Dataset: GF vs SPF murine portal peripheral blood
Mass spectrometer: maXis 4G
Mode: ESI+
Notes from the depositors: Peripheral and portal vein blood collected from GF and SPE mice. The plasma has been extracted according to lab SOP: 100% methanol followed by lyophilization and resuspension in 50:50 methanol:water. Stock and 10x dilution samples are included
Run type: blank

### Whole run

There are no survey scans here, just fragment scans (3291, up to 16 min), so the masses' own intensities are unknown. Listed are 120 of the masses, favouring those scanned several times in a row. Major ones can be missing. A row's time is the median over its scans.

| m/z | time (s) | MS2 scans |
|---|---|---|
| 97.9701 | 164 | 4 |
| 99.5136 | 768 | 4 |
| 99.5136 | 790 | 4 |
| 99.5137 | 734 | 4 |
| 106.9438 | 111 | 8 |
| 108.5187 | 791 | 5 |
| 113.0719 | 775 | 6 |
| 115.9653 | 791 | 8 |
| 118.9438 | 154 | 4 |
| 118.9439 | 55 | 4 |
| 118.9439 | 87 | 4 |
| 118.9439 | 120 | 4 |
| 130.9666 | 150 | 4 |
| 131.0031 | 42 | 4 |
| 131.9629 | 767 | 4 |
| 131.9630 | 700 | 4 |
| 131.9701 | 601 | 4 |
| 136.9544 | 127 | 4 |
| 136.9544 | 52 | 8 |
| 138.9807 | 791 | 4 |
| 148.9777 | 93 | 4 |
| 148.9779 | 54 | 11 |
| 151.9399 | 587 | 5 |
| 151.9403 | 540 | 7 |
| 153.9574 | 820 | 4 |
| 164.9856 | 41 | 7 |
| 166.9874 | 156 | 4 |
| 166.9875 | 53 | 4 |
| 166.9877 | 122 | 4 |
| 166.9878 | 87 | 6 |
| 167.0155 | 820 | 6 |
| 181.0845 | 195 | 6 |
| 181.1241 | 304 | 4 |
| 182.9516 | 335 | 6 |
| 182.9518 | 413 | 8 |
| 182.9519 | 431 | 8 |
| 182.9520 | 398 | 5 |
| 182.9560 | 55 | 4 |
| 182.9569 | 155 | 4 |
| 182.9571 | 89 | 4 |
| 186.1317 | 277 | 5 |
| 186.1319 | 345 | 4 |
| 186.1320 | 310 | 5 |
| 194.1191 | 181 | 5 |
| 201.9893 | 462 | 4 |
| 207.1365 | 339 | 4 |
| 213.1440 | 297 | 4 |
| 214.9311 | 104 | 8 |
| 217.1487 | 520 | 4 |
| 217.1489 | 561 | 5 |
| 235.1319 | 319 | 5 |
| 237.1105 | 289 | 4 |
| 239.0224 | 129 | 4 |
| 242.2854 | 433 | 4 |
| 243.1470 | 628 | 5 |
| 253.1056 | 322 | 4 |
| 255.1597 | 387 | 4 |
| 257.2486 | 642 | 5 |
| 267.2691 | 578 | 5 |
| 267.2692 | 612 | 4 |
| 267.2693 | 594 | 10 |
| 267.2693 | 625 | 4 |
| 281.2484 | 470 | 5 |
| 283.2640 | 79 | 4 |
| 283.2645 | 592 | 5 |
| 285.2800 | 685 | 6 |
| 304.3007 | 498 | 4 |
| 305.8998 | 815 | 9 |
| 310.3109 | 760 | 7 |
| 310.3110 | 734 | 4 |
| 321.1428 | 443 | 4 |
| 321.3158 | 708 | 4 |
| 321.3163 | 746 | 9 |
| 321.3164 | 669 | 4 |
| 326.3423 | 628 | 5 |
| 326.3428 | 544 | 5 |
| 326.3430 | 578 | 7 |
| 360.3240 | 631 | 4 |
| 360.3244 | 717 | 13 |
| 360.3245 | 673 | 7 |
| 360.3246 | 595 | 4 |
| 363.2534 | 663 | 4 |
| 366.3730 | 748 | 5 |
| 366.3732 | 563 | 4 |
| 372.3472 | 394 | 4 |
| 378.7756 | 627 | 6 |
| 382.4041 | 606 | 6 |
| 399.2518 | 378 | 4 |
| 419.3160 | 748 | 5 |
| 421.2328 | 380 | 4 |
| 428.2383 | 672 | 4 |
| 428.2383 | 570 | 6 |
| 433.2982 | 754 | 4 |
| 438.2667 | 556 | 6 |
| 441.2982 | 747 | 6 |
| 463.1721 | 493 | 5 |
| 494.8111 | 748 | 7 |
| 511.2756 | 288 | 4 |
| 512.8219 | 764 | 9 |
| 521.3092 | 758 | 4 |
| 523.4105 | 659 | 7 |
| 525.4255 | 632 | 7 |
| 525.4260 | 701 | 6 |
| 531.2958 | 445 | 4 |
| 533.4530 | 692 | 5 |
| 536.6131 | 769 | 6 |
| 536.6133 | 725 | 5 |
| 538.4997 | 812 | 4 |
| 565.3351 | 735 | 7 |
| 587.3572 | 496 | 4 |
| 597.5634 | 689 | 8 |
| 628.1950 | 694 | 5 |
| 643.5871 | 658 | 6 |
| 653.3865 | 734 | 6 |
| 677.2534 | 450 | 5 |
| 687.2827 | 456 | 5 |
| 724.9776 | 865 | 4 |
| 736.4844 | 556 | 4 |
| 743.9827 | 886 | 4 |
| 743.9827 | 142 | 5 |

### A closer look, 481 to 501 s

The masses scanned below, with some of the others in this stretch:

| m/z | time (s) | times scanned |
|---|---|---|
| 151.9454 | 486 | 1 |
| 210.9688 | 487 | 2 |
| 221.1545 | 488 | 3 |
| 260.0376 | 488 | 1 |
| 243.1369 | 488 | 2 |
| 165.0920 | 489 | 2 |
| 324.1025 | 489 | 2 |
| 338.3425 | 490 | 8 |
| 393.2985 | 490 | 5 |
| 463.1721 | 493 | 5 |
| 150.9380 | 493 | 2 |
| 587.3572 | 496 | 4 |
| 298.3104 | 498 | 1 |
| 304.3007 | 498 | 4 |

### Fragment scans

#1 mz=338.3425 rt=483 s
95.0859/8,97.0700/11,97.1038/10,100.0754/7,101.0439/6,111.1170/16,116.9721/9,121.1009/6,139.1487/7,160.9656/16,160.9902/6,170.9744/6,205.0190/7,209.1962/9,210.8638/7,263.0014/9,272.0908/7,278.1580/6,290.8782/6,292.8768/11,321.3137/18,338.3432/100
Ion formula probably C22H44NO+.

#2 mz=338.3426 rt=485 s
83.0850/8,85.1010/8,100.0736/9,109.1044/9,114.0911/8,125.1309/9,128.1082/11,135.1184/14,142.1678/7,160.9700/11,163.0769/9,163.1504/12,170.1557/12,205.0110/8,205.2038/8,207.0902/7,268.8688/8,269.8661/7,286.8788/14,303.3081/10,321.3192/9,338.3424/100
Ion formula probably C22H44NO+.

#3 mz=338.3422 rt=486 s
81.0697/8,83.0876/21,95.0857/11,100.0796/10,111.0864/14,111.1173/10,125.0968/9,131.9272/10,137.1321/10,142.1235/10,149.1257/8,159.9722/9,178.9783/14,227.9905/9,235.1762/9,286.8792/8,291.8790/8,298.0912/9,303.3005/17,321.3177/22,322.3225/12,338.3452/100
Ion formula probably C22H44NO+.

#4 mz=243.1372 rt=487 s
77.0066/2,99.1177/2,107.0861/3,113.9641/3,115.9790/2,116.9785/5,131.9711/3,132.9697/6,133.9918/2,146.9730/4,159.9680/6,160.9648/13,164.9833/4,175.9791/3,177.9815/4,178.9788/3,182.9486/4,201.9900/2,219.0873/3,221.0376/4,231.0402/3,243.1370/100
Ion formula probably C14H20NaO2+. This ion alone may not settle the call.

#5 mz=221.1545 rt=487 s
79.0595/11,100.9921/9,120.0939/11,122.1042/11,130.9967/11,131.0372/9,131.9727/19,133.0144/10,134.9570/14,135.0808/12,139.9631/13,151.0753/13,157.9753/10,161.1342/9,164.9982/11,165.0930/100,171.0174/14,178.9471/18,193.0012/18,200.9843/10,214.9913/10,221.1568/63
Ion formula probably C14H21O2+.

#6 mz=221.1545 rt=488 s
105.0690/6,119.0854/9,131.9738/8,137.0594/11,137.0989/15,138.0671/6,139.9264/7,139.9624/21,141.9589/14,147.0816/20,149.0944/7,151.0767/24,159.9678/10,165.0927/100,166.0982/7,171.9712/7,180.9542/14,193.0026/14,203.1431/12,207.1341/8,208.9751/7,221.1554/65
[M+H]+ of C14H20O2; best candidate, uncertain: 2,2,5,7,8-Pentamethyl-6-chromanol, Cc1c(C)c2c(c(C)c1O)CCC(C)(C)O2.
Annotated peaks: 221.1554 C14H21O2+ (precursor); 165.0927 C10H13O2+; 151.0767 C9H11O2+; 147.0816 C10H11O+
Chance of each structure for C14H20O2 [M+H]+: 2,2,5,7,8-Pentamethyl-6-chromanol, Cc1c(C)c2c(c(C)c1O)CCC(C)(C)O2 (0.56); 2-ethyl-2,4,6,7-tetramethyl-3H-1-benzofuran-5-ol, CCC1(C)Cc2c(C)c(O)c(C)c(C)c2O1 (0.04); none of these (0.40)

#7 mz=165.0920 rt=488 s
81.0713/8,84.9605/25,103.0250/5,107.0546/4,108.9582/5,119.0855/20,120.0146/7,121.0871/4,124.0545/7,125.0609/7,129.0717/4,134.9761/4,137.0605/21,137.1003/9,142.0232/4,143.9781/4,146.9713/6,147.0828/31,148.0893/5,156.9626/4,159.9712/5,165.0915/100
Ion formula probably C10H13O2+.

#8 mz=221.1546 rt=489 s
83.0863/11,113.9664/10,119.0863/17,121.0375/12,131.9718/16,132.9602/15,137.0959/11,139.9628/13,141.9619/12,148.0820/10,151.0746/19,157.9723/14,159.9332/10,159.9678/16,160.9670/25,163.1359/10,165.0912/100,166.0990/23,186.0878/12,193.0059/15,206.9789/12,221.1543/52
Ion formula probably C14H21O2+. A better scan would help confirm this.

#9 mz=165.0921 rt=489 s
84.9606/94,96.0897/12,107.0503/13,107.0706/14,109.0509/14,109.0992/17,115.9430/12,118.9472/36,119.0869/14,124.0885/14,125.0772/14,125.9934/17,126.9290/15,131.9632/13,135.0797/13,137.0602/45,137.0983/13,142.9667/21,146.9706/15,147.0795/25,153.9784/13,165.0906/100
Losses from the precursor: CO to 137.0983, CH2O2 to 119.0869.

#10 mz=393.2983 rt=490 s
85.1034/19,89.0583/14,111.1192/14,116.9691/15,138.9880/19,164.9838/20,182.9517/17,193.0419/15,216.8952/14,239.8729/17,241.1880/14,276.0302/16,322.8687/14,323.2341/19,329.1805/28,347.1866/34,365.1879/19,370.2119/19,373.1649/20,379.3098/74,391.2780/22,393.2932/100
No confident match or formula.

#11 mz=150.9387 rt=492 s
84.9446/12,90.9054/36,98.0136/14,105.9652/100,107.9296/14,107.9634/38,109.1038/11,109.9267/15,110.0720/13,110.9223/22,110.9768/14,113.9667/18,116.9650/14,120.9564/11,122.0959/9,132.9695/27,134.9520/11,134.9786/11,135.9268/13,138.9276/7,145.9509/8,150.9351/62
Likely inorganic or metal-containing ion.

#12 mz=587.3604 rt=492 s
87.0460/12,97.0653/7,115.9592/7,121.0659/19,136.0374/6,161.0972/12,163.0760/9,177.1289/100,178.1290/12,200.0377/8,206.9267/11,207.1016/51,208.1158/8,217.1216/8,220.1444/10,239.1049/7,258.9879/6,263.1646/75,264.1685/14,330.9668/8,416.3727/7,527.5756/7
[M+H]+ of C34H50O8; a weak lead is Cc1cc(CCC(=O)OCCOCCOCCOC(=O)CCc2cc(C)c(O)c(C(C)(C)C)c2)cc(C(C)(C)C)c1O or something close to it.

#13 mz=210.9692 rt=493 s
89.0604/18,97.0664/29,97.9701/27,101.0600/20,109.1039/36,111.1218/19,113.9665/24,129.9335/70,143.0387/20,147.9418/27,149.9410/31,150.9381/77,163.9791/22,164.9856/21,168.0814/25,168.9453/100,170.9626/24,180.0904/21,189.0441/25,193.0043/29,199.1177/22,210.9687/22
No annotation.

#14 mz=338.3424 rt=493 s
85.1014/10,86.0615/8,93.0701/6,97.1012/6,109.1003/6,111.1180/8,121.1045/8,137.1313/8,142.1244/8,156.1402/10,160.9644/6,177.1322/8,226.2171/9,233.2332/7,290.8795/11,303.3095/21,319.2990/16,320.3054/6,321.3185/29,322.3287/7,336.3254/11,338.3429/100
Probably FA 22:1 amide, C22H43NO, as [M+H]+.

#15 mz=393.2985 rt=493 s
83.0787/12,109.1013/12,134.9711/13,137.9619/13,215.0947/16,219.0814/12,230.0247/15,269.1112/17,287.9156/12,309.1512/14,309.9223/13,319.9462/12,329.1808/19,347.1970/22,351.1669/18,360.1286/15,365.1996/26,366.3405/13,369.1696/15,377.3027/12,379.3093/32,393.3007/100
Ion formula probably C22H42NaO4+. This ion alone may not settle the call. Much of the strong signal is not assigned to this ion.

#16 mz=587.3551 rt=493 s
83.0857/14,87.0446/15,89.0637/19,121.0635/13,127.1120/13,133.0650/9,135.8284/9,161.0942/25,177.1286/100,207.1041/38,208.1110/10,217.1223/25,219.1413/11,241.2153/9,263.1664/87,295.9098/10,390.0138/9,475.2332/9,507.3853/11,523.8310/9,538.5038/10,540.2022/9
[M+H]+ of C34H50O8; a weak lead is Cc1cc(CCC(=O)OCCOCCOCCOC(=O)CCc2cc(C)c(O)c(C(C)(C)C)c2)cc(C(C)(C)C)c1O or something close to it. A better scan would help confirm this.
Annotated peaks: 263.1664 C16H23O3+; 208.1110 C12H16O3+•; 207.1041 C12H15O3+; 177.1286 C12H17O+; 133.0650 C9H9O+; 127.1120 C8H15O+; 87.0446 C4H7O2+; 83.0857 C6H11+
Chance of each structure for C34H50O8 [M+H]+: Cc1cc(CCC(=O)OCCOCCOCCOC(=O)CCc2cc(C)c(O)c(C(C)(C)C)c2)cc(C(C)(C)C)c1O (0.33); none of these (0.67)

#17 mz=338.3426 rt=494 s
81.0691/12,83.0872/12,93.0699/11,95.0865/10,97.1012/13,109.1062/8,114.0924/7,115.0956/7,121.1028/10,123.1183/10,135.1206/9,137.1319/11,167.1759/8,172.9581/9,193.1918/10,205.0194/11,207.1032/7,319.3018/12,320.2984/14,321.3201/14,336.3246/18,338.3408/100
Unknown.

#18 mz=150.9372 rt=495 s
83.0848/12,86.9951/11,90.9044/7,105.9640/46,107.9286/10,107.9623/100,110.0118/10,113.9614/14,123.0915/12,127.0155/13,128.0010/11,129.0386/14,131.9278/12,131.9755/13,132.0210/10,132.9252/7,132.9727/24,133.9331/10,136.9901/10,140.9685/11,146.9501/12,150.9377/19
Likely inorganic or metal-containing ion.

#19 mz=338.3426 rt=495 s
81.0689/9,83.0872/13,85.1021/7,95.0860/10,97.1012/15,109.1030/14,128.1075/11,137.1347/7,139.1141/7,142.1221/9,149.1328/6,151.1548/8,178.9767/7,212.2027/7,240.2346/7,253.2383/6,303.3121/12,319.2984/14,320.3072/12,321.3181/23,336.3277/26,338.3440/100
Ion formula C22H44NO+; adduct and structure open.

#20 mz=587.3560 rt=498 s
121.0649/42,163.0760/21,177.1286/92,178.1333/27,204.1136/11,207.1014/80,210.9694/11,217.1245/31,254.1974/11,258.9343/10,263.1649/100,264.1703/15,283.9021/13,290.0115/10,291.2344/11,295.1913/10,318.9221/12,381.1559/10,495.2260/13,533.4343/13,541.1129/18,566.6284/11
[M+H]+ of C34H50O8; a weak lead is Cc1cc(CCC(=O)OCCOCCOCCOC(=O)CCc2cc(C)c(O)c(C(C)(C)C)c2)cc(C(C)(C)C)c1O or something close to it. Likely class: Benzene and substituted derivatives.
Annotated peaks: 381.1559 C19H25O8+; 295.1913 C17H27O4+; 291.2344 C19H31O2+; 263.1649 C16H23O3+; 217.1245 C14H17O2+; 177.1286 C12H17O+; 163.0760 C10H11O2+; 121.0649 C8H9O+
Chance of each structure for C34H50O8 [M+H]+: Cc1cc(CCC(=O)OCCOCCOCCOC(=O)CCc2cc(C)c(O)c(C(C)(C)C)c2)cc(C(C)(C)C)c1O (0.42); none of these (0.58)

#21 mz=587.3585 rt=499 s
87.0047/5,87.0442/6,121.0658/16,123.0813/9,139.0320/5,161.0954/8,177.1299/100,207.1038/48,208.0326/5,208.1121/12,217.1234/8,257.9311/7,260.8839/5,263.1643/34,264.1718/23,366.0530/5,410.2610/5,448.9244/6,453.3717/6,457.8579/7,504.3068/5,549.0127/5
[M+H]+ of C34H50O8; a weak lead is Cc1cc(CCC(=O)OCCOCCOCCOC(=O)CCc2cc(C)c(O)c(C(C)(C)C)c2)cc(C(C)(C)C)c1O or something close to it. Likely class: Benzene and substituted derivatives.
Annotated peaks: 217.1234 C14H17O2+; 208.1121 C12H16O3+•; 207.1038 C12H15O3+; 177.1299 C12H17O+; 123.0813 C8H11O+; 121.0658 C8H9O+; 87.0442 C4H7O2+
Chance of each structure for C34H50O8 [M+H]+: Cc1cc(CCC(=O)OCCOCCOCCOC(=O)CCc2cc(C)c(O)c(C(C)(C)C)c2)cc(C(C)(C)C)c1O (0.43); none of these (0.57)

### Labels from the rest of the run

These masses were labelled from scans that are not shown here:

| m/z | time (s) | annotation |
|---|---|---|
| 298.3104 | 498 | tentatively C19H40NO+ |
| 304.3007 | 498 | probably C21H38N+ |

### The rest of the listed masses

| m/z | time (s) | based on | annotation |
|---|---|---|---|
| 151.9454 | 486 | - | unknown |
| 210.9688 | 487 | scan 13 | unknown |
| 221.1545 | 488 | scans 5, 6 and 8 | tentatively 2,2,5,7,8-Pentamethyl-6-chromanol, C14H20O2 [M+H]+ |
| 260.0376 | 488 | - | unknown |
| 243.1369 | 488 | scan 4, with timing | probably [M+Na]+ of the molecule that gives 221.1545 (tentatively 2,2,5,7,8-Pentamethyl-6-chromanol) |
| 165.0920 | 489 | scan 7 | tentatively C10H13O2+ |
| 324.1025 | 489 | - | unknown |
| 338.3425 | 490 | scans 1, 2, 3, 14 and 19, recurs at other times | likely FA 22:1 amide, C22H43NO [M+H]+, usually a lab contaminant (perhaps background, or a peak's tail) |
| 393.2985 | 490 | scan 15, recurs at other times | tentatively C22H42NaO4+ (the spectrum may be mixed) (perhaps background, or a peak's tail) |
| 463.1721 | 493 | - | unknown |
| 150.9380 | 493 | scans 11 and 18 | probably an inorganic or metal-containing ion |
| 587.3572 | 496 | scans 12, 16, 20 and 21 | tentatively Cc1cc(CCC(=O)OCCOCCOCCOC(=O)CCc2cc(C)c(O)c(C(C)(C)C)c2)cc(C(C)(C)C)c1O or an isomer, C34H50O8 [M+H]+, usually a lab contaminant |

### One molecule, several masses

- At 488 s, 2 masses probably come from one molecule, tentatively 2,2,5,7,8-Pentamethyl-6-chromanol (C14H20O2): 221.1545 [M+H]+ and 243.1369 [M+Na]+.